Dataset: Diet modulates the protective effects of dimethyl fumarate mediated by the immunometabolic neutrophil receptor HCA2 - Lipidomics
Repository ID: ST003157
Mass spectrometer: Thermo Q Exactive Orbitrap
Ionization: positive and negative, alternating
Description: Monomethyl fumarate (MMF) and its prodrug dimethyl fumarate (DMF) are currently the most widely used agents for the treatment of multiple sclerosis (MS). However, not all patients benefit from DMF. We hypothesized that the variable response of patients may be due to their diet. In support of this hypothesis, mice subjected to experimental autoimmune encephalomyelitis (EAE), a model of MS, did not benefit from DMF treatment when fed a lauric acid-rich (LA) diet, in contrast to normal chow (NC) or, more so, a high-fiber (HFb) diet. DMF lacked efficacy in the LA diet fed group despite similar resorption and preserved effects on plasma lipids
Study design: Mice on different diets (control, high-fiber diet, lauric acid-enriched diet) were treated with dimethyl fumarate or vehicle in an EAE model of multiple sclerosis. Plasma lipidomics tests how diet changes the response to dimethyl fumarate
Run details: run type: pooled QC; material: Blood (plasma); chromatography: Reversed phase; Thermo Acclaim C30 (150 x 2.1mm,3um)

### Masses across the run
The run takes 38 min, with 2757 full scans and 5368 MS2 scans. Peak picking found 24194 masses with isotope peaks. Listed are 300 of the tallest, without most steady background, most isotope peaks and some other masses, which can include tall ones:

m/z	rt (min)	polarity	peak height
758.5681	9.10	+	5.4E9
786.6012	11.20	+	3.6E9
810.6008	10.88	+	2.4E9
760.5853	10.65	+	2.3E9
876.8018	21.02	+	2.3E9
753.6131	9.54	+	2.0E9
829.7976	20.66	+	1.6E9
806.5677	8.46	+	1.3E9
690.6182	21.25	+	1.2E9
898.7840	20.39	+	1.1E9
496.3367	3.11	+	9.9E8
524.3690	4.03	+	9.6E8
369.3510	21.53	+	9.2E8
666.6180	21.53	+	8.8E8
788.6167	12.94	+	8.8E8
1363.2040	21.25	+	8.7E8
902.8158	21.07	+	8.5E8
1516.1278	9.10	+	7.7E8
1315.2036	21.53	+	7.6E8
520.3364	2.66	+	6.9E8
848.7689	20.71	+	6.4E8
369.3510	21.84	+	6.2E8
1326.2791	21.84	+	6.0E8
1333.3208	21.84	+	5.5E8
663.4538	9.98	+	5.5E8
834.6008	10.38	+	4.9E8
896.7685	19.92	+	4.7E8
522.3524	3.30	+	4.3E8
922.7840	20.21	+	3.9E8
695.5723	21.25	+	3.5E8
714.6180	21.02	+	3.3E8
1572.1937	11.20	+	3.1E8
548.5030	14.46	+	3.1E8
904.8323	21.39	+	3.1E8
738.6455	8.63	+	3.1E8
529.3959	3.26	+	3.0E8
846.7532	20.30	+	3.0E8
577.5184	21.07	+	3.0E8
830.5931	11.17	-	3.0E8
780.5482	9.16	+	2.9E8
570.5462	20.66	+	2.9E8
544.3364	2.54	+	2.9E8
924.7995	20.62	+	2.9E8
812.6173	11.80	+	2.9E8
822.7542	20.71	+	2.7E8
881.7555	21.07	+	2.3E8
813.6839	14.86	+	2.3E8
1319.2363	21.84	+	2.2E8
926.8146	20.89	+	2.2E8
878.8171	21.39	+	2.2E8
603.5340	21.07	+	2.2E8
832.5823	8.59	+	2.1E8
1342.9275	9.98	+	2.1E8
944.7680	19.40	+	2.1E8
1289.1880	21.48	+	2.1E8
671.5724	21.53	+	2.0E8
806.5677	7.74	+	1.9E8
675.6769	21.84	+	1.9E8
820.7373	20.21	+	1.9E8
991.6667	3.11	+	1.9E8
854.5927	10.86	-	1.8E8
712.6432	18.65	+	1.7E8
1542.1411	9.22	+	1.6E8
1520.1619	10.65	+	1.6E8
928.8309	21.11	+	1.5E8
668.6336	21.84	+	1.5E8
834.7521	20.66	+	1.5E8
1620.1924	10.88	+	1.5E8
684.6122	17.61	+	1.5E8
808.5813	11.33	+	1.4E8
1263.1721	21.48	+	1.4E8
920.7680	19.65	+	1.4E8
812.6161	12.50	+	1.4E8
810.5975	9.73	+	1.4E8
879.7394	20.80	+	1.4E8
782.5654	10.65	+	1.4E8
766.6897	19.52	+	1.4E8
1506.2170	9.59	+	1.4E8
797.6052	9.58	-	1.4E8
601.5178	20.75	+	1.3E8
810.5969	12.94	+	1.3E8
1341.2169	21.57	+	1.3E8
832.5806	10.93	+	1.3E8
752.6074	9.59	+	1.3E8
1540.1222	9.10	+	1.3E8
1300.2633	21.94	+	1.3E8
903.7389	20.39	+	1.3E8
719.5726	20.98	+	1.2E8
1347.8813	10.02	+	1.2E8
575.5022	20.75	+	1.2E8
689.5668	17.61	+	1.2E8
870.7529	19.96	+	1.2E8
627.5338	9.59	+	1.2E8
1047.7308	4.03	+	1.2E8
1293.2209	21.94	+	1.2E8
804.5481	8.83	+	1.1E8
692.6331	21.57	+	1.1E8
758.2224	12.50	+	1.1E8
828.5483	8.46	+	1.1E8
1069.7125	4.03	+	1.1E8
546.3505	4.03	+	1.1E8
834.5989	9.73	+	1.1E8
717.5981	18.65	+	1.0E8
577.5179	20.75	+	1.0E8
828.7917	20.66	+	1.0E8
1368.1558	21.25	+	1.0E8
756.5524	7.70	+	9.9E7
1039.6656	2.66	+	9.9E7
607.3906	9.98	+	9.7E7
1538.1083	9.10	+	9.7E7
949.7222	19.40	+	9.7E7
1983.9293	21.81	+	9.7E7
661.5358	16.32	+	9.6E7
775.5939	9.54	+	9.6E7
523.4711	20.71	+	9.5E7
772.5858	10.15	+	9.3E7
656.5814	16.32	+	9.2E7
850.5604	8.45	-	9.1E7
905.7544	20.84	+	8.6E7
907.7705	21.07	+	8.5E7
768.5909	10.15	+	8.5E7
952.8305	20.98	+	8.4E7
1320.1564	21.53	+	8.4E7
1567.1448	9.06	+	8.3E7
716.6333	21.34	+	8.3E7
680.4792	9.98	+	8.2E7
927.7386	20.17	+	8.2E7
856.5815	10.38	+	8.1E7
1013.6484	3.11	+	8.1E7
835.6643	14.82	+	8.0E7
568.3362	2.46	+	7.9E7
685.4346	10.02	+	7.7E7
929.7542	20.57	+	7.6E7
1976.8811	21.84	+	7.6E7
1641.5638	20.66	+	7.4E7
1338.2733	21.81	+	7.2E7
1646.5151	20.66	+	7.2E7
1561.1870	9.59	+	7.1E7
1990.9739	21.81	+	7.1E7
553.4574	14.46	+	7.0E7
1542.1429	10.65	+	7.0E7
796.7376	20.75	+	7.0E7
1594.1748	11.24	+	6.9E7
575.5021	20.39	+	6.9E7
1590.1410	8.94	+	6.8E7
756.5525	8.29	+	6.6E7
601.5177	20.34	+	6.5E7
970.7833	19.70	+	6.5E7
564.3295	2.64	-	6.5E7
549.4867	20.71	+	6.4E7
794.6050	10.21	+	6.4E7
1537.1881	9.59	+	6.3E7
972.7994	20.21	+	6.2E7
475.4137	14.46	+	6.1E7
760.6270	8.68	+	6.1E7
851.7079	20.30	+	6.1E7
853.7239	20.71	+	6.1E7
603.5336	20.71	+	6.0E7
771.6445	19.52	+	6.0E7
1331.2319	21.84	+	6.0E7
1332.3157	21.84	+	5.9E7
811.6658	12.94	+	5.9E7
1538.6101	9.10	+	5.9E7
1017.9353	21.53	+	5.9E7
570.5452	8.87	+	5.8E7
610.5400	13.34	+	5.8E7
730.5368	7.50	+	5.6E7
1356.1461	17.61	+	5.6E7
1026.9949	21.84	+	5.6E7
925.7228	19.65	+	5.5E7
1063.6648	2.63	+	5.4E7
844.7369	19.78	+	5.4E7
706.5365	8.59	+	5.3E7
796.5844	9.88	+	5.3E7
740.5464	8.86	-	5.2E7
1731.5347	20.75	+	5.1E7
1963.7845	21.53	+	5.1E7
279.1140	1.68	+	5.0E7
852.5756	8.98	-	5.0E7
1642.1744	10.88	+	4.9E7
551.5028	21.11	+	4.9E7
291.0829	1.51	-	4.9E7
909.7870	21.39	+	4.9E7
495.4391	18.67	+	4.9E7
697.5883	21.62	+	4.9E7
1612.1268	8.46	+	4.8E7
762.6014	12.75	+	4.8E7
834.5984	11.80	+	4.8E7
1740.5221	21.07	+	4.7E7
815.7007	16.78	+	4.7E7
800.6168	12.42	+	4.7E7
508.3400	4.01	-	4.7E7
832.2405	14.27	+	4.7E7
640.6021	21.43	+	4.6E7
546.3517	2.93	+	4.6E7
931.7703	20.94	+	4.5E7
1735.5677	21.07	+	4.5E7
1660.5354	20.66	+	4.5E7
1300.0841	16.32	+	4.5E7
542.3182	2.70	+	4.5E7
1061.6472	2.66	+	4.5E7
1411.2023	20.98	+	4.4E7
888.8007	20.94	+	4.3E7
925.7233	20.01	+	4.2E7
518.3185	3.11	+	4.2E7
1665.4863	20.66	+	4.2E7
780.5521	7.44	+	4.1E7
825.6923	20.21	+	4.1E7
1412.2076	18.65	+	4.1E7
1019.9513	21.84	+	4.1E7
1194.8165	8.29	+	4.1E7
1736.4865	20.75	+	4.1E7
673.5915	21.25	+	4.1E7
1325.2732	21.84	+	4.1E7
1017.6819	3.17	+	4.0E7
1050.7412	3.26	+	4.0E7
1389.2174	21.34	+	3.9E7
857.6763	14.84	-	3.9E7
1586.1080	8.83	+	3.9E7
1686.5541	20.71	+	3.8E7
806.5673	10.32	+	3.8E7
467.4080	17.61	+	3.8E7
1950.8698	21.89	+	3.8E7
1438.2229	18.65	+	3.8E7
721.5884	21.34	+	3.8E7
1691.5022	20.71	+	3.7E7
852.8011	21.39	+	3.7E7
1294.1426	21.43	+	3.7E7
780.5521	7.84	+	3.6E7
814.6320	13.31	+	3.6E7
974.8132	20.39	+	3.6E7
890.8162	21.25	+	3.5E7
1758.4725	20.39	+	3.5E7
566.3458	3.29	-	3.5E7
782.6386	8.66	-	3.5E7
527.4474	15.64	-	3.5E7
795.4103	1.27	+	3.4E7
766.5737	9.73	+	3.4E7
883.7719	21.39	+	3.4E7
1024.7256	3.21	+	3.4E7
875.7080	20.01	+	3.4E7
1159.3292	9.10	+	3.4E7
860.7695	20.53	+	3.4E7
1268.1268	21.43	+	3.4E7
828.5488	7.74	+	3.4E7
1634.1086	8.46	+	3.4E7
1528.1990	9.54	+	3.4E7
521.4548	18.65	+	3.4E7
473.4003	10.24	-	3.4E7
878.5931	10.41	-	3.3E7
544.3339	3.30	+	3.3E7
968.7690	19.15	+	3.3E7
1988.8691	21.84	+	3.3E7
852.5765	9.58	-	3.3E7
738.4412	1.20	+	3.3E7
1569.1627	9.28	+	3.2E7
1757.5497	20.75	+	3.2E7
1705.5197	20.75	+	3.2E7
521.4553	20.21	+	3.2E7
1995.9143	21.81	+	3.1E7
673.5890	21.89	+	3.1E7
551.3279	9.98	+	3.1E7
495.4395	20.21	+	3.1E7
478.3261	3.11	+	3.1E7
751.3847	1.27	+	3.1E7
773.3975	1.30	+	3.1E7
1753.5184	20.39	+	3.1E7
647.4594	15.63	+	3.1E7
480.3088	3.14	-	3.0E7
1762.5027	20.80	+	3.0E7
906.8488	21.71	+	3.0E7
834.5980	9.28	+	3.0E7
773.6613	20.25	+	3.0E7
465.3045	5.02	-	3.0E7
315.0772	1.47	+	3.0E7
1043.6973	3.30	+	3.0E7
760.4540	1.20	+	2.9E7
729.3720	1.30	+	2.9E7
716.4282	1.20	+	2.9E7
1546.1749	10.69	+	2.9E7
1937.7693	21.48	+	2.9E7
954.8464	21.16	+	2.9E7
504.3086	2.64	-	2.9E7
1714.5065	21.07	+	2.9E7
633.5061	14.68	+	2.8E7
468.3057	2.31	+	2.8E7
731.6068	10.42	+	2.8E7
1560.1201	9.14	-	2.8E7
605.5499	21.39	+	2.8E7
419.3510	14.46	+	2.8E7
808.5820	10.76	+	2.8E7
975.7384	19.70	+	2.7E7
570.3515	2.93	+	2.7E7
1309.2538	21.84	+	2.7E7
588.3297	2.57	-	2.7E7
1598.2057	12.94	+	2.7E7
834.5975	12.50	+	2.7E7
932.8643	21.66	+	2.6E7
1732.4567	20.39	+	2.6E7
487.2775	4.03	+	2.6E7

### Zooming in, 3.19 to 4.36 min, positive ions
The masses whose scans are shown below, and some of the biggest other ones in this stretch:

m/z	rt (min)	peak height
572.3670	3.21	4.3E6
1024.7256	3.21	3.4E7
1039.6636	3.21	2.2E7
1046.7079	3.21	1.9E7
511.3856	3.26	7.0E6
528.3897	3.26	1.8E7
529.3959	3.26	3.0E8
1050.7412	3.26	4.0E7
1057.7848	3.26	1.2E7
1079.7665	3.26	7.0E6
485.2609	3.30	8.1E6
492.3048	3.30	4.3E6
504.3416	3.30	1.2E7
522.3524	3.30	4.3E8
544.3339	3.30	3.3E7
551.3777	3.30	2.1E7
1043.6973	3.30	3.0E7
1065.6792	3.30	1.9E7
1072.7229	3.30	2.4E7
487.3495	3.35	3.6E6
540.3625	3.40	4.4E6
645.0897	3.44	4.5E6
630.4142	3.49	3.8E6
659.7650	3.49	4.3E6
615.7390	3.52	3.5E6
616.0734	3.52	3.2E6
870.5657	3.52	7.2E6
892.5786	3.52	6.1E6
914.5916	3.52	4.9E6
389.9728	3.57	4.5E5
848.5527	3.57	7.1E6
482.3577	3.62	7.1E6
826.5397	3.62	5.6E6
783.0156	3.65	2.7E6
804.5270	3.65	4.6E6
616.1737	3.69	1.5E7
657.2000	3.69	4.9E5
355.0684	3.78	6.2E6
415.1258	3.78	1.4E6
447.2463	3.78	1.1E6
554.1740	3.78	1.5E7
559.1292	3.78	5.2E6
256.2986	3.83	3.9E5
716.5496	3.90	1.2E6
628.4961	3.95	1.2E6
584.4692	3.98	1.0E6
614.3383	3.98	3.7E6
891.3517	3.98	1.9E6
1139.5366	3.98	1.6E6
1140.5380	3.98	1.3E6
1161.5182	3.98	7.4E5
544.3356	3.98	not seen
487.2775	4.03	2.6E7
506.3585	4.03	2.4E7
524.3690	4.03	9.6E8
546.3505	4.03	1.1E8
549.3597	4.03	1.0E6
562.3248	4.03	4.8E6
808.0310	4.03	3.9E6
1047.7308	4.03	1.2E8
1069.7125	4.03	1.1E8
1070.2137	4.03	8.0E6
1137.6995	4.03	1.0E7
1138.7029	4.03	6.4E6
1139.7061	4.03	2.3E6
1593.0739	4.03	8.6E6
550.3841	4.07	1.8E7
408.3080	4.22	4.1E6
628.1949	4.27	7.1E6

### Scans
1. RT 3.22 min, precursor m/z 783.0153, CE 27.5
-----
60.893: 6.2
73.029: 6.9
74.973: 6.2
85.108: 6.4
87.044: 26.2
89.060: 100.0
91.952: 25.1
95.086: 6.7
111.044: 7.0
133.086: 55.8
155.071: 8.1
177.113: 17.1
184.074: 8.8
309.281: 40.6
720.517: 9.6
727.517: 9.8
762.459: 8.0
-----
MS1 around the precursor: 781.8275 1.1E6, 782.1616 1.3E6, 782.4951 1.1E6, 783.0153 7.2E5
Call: No formula scored well. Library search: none.

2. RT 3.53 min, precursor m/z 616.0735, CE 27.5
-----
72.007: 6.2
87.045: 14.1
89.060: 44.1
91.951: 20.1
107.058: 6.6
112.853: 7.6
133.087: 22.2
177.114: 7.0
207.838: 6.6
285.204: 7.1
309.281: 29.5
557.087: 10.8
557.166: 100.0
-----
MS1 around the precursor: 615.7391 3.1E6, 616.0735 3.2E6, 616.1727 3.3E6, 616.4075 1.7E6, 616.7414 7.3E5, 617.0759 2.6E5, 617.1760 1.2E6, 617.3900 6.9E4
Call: No formula scored well. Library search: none. The spectrum may be mixed.

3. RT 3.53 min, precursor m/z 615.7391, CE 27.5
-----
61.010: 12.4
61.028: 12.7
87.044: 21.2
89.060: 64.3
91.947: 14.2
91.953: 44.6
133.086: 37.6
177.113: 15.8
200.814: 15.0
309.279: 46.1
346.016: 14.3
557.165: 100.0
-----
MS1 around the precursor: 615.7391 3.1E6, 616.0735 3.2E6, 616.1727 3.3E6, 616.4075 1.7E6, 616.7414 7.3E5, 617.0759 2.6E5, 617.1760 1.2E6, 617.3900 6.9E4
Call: No formula scored well. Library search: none. The spectrum may be mixed.

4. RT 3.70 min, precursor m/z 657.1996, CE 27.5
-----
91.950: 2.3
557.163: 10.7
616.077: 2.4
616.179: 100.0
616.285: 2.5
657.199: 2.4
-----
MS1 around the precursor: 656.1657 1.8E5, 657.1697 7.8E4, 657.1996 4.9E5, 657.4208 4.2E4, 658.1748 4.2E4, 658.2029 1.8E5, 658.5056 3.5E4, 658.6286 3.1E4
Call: No formula scored well. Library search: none.

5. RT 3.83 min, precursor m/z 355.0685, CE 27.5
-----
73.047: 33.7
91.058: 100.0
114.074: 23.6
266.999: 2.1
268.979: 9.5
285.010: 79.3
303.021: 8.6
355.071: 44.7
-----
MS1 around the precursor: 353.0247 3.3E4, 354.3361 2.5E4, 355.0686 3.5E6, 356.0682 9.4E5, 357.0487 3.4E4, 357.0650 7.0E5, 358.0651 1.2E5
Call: Likely siloxane background ion.

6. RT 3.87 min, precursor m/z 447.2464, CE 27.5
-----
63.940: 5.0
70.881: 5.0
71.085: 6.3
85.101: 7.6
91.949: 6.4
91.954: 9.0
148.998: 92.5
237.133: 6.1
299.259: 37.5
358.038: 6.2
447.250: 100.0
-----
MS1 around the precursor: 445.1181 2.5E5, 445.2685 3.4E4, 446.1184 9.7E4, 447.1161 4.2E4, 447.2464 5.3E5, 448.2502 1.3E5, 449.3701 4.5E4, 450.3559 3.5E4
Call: Best ion formula, uncertain: C20H41NaO7P+. Likely class: Glycerophospholipids.
Peaks:
- 71.085: C5H11+
- 85.101: C6H13+
- 148.998: C2H7NaO4P+
- 299.259: C18H35O3+
- 447.250: precursor
Candidates for C20H41O7P [M+Na]+, with the chance of each:
- 0.10 CCC(C)CCCCCCCCCCC(=O)OCC(O)COP(=O)(OC)OC
- 0.05 COP(=O)(OC)OCC(O)COC(=O)CCCCCCCCCCCC(C)C
- 0.85 none of these

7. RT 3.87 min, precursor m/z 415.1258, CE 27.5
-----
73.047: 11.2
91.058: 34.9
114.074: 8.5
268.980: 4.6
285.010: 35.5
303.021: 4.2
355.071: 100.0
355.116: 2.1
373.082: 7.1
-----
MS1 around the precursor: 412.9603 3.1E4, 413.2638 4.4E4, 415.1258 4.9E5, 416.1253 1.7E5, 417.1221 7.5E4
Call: Likely siloxane background ion.

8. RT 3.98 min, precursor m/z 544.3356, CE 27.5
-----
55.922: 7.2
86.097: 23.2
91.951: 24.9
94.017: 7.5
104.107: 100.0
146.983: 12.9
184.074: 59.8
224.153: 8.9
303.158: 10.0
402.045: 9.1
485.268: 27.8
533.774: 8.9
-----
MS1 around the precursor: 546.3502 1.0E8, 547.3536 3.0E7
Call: Likely the lipid LPC 18:1 (C26H52NO7P, [M+Na]+). This ion alone may not settle the call.
Peaks:
- 86.097: C5H12N+
- 104.107: C5H14NO+
- 146.983: C2H5NaO4P+
- 303.158: C11H28O7P+
- 485.268: C23H43NaO7P+

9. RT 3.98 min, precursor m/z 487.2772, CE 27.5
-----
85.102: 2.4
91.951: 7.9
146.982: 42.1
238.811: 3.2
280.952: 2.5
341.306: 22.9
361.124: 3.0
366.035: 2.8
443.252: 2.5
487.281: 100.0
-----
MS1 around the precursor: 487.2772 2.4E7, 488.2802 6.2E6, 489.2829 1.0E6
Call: C23H45NaO7P+; most likely C23H45O7P as [M+Na]+. No structure assigned. Likely class: Glycerophospholipids.
Peaks:
- 85.102: C6H13+
- 146.982: C2H5NaO4P+
- 341.306: C21H41O3+
- 443.252: C21H41NaO6P+
- 487.281: precursor
Candidates for C23H45O7P [M+Na]+, with the chance of each:
- 0.19 CCCCCCCCCCCCCCCCCC(=O)OCC(O)COP1(=O)OCCO1 (in silico)
- 0.81 none of these

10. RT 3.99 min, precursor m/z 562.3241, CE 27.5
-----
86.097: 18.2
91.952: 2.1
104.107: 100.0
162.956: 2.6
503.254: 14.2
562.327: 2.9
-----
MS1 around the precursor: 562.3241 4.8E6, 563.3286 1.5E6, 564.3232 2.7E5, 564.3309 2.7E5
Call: A weak lead: LPC 18:0, C26H54NO7P, [M+K]+.
Peaks:
- 86.097: C5H12N+
- 104.107: C5H14NO+
- 503.254: C23H45KO7P+
- 562.327: precursor

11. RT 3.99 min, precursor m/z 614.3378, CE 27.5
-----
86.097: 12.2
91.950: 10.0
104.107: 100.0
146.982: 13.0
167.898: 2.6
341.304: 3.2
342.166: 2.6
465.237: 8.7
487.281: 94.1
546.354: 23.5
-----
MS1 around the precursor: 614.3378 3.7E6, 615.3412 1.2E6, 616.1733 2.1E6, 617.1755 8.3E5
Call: No formula scored well. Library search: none.

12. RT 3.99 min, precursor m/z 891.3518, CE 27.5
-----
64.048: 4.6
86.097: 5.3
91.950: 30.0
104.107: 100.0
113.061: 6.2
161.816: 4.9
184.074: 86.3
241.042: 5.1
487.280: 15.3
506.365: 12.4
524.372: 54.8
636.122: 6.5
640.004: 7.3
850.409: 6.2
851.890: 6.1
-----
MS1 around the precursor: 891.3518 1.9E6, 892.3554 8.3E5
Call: No formula scored well. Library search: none.

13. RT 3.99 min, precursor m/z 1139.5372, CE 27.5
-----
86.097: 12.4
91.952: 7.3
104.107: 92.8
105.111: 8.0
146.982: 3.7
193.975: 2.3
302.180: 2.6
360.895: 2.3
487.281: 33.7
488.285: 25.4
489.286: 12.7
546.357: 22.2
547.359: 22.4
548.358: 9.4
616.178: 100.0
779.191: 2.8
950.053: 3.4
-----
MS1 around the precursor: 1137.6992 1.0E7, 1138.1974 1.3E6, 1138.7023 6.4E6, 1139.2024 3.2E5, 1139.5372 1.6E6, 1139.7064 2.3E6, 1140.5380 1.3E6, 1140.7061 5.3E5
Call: No formula scored well. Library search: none. The spectrum may be mixed.

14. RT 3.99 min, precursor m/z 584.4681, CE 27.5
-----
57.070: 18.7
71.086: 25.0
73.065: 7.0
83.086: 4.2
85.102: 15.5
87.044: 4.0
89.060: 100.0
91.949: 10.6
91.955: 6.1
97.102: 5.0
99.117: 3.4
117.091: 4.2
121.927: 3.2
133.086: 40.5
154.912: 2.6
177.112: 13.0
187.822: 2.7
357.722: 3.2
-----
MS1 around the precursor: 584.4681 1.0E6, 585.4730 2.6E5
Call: Tentatively CCCCCCCCCCCCCCOCCOCCOCCOCCOCCOCCOCCOCCO or a related isomer (C30H62O9, [M+NH4]+). Likely class: Organooxygen compounds.
Peaks:
- 57.070: C4H9+
- 71.086: C5H11+
- 73.065: C4H9O+
- 83.086: C6H11+
- 85.102: C6H13+
- 87.044: C4H7O2+
- 89.060: C4H9O2+
- 97.102: C7H13+
- 117.091: C6H13O2+
- 133.086: C6H13O3+
- 177.112: C8H17O4+

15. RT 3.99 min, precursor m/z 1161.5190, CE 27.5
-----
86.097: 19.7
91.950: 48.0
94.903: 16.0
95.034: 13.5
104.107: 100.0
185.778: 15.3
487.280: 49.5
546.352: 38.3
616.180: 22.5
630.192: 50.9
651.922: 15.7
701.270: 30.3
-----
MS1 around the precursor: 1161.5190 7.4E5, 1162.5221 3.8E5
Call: No formula scored well. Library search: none.

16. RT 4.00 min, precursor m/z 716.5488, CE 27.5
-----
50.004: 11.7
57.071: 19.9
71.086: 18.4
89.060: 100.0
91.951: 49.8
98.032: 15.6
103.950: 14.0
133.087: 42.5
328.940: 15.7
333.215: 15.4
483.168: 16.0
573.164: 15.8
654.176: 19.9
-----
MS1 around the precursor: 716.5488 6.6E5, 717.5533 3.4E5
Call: No formula scored well. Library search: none.

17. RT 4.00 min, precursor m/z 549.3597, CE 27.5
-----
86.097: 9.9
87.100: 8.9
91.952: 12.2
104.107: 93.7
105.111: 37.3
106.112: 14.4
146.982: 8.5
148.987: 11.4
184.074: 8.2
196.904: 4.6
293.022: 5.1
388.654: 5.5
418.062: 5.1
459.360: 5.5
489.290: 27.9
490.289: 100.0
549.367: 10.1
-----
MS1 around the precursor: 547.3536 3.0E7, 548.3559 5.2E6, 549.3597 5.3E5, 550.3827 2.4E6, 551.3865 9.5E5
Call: Neutral losses: C3H9N to 490.289. No formula scored well. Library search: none.

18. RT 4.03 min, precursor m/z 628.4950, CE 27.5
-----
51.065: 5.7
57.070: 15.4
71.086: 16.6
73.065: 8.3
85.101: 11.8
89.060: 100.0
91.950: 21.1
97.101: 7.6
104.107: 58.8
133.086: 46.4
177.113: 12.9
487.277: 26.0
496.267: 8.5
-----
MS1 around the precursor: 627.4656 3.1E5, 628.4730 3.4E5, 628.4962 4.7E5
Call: No formula scored well. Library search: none.

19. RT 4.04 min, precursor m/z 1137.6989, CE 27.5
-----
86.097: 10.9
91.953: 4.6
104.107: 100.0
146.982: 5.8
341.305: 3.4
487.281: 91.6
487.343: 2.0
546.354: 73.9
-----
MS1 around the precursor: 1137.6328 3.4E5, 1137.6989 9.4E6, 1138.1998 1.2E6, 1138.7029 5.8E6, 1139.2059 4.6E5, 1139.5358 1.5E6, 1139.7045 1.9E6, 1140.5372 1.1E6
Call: No formula scored well. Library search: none.

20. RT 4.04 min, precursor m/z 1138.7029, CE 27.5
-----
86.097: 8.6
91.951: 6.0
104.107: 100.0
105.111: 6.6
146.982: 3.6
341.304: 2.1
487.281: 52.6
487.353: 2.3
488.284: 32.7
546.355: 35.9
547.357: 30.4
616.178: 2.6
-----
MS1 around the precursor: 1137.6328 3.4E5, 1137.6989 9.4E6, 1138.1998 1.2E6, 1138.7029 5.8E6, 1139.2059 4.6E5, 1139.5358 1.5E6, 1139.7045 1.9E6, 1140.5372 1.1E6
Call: No formula scored well. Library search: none.

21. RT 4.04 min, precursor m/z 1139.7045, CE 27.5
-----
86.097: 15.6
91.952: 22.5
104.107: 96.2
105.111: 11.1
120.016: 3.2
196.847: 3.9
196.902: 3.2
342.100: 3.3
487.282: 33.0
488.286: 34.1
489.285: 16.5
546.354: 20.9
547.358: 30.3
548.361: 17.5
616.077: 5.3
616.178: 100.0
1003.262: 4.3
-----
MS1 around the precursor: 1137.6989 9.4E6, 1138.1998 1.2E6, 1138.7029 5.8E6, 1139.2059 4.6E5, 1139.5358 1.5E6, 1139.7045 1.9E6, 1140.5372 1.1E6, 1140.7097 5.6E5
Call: No formula scored well. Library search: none. The spectrum may be mixed.

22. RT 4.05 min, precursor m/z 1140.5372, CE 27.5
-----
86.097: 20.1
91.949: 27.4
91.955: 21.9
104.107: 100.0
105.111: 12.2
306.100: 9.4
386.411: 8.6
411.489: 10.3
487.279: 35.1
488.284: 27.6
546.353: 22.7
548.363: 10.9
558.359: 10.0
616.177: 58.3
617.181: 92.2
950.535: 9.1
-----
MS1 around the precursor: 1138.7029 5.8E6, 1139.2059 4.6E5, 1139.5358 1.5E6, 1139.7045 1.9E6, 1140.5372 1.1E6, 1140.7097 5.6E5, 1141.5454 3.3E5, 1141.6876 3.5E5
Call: No formula scored well. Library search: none.

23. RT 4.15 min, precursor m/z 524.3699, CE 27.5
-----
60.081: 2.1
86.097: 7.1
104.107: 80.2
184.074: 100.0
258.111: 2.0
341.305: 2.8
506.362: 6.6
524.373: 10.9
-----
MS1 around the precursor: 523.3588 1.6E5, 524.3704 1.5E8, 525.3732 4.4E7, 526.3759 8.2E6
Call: Appears at about the same time as scan 10, and together they fit one molecule, C26H54NO7P, as [M+K]+ there and [M+H]+ here. LPC 18:0, C26H54NO7P, [M+H]+; lysophosphatidylcholine by its class-specific fragments. The spectrum gives chain length, not branching or attachment site.
Peaks:
- 86.097: C5H12N+
- 104.107: C5H14NO+
- 184.074: C5H15NO4P+
- 506.362: C26H53NO6P+
- 524.373: precursor

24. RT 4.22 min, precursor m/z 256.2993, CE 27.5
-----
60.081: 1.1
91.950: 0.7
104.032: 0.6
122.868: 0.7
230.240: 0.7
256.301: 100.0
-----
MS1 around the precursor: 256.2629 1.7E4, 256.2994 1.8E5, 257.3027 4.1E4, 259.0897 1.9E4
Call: Ion formula C17H38N+; adduct and structure open.

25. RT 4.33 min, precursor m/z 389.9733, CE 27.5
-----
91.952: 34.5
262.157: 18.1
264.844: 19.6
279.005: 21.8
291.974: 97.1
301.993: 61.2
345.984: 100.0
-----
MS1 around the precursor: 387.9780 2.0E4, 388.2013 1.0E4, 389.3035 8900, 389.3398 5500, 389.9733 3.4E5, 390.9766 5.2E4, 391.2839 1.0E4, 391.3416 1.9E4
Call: Likely inorganic or metal-containing ion.

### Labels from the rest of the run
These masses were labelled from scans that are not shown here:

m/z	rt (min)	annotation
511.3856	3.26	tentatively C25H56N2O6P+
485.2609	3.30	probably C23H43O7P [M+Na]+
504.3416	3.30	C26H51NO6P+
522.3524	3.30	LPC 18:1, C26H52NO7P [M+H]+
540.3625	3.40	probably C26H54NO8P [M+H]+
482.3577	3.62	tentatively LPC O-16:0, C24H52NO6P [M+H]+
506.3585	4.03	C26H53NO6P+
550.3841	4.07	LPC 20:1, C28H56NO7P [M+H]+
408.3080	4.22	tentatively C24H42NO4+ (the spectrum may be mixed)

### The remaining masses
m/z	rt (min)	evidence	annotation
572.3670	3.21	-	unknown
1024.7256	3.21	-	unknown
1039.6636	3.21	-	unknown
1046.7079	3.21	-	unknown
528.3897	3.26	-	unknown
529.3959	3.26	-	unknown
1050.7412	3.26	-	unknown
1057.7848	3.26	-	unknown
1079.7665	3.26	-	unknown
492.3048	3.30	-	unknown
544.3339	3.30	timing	probably [M+Na]+ of the molecule that gives 522.3524 (LPC 18:1)
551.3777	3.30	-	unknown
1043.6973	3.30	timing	probably [2M+H]+ of the molecule that gives 522.3524 (LPC 18:1)
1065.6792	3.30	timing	probably [2M+Na]+ of the molecule that gives 522.3524 (LPC 18:1)
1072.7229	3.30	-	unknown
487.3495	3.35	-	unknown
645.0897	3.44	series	likely a PEG-type polymer or detergent, one of a series with steps of C2H4O
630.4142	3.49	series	likely a PEG-type polymer or detergent, one of a series with steps of C2H4O
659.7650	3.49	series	likely a PEG-type polymer or detergent, one of a series with steps of C2H4O
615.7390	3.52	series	likely a PEG-type polymer or detergent, one of a series with steps of C2H4O
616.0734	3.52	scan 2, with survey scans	probably an isotope peak of 615.7390
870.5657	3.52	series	likely a PEG-type polymer or detergent, one of a series with steps of C2H4O
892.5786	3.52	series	likely a PEG-type polymer or detergent, one of a series with steps of C2H4O
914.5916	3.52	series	likely a PEG-type polymer or detergent, one of a series with steps of C2H4O
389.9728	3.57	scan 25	probably an inorganic or metal-containing ion
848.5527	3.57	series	likely a PEG-type polymer or detergent, one of a series with steps of C2H4O
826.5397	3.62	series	likely a PEG-type polymer or detergent, one of a series with steps of C2H4O
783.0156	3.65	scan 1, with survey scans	probably an isotope peak of 782.5140
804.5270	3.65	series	likely a PEG-type polymer or detergent, one of a series with steps of C2H4O
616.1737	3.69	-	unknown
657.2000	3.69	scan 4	unknown
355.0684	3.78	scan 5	probably a siloxane background ion
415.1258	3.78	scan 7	probably a siloxane background ion
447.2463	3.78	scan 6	tentatively C20H41NaO7P+
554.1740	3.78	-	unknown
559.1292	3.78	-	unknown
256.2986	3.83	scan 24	probably C17H38N+
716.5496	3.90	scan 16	unknown
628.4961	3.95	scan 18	unknown
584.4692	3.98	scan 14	tentatively CCCCCCCCCCCCCCOCCOCCOCCOCCOCCOCCOCCOCCO or an isomer, C30H62O9 [M+NH4]+, usually a lab contaminant
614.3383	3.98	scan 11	unknown
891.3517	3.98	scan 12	unknown
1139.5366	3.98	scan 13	unknown
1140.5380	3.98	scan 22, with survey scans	probably an isotope peak of 1139.5366
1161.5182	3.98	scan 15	unknown
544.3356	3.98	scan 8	likely LPC 18:1, C26H52NO7P [M+Na]+ (not in the survey scan, so doubtful)
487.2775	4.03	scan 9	probably C23H45O7P [M+Na]+
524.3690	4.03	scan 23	LPC 18:0, C26H54NO7P [M+H]+
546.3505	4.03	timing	probably [M+Na]+ of the molecule that gives 524.3690 (LPC 18:0)
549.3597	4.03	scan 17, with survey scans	probably an isotope peak of 546.3505
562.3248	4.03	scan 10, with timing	probably [M+K]+ of the molecule that gives 524.3690 (LPC 18:0)
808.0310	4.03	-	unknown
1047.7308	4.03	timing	probably [2M+H]+ of the molecule that gives 524.3690 (LPC 18:0)
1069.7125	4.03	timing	probably [2M+Na]+ of the molecule that gives 524.3690 (LPC 18:0)
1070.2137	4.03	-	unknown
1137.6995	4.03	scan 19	unknown
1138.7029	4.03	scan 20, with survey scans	probably an isotope peak of 1137.6995
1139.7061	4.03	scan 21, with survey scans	probably an isotope peak of 1137.6995
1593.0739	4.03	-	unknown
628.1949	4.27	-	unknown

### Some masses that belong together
- At 3.30 min, 4 masses probably come from one molecule, LPC 18:1 (C26H52NO7P): 522.3524 [M+H]+, 544.3339 [M+Na]+, 1043.6973 [2M+H]+ and 1065.6792 [2M+Na]+.
- At 4.03 min, 5 masses probably come from one molecule, LPC 18:0 (C26H54NO7P): 524.3690 [M+H]+, 546.3505 [M+Na]+, 562.3248 [M+K]+, 1047.7308 [2M+H]+ and 1069.7125 [2M+Na]+.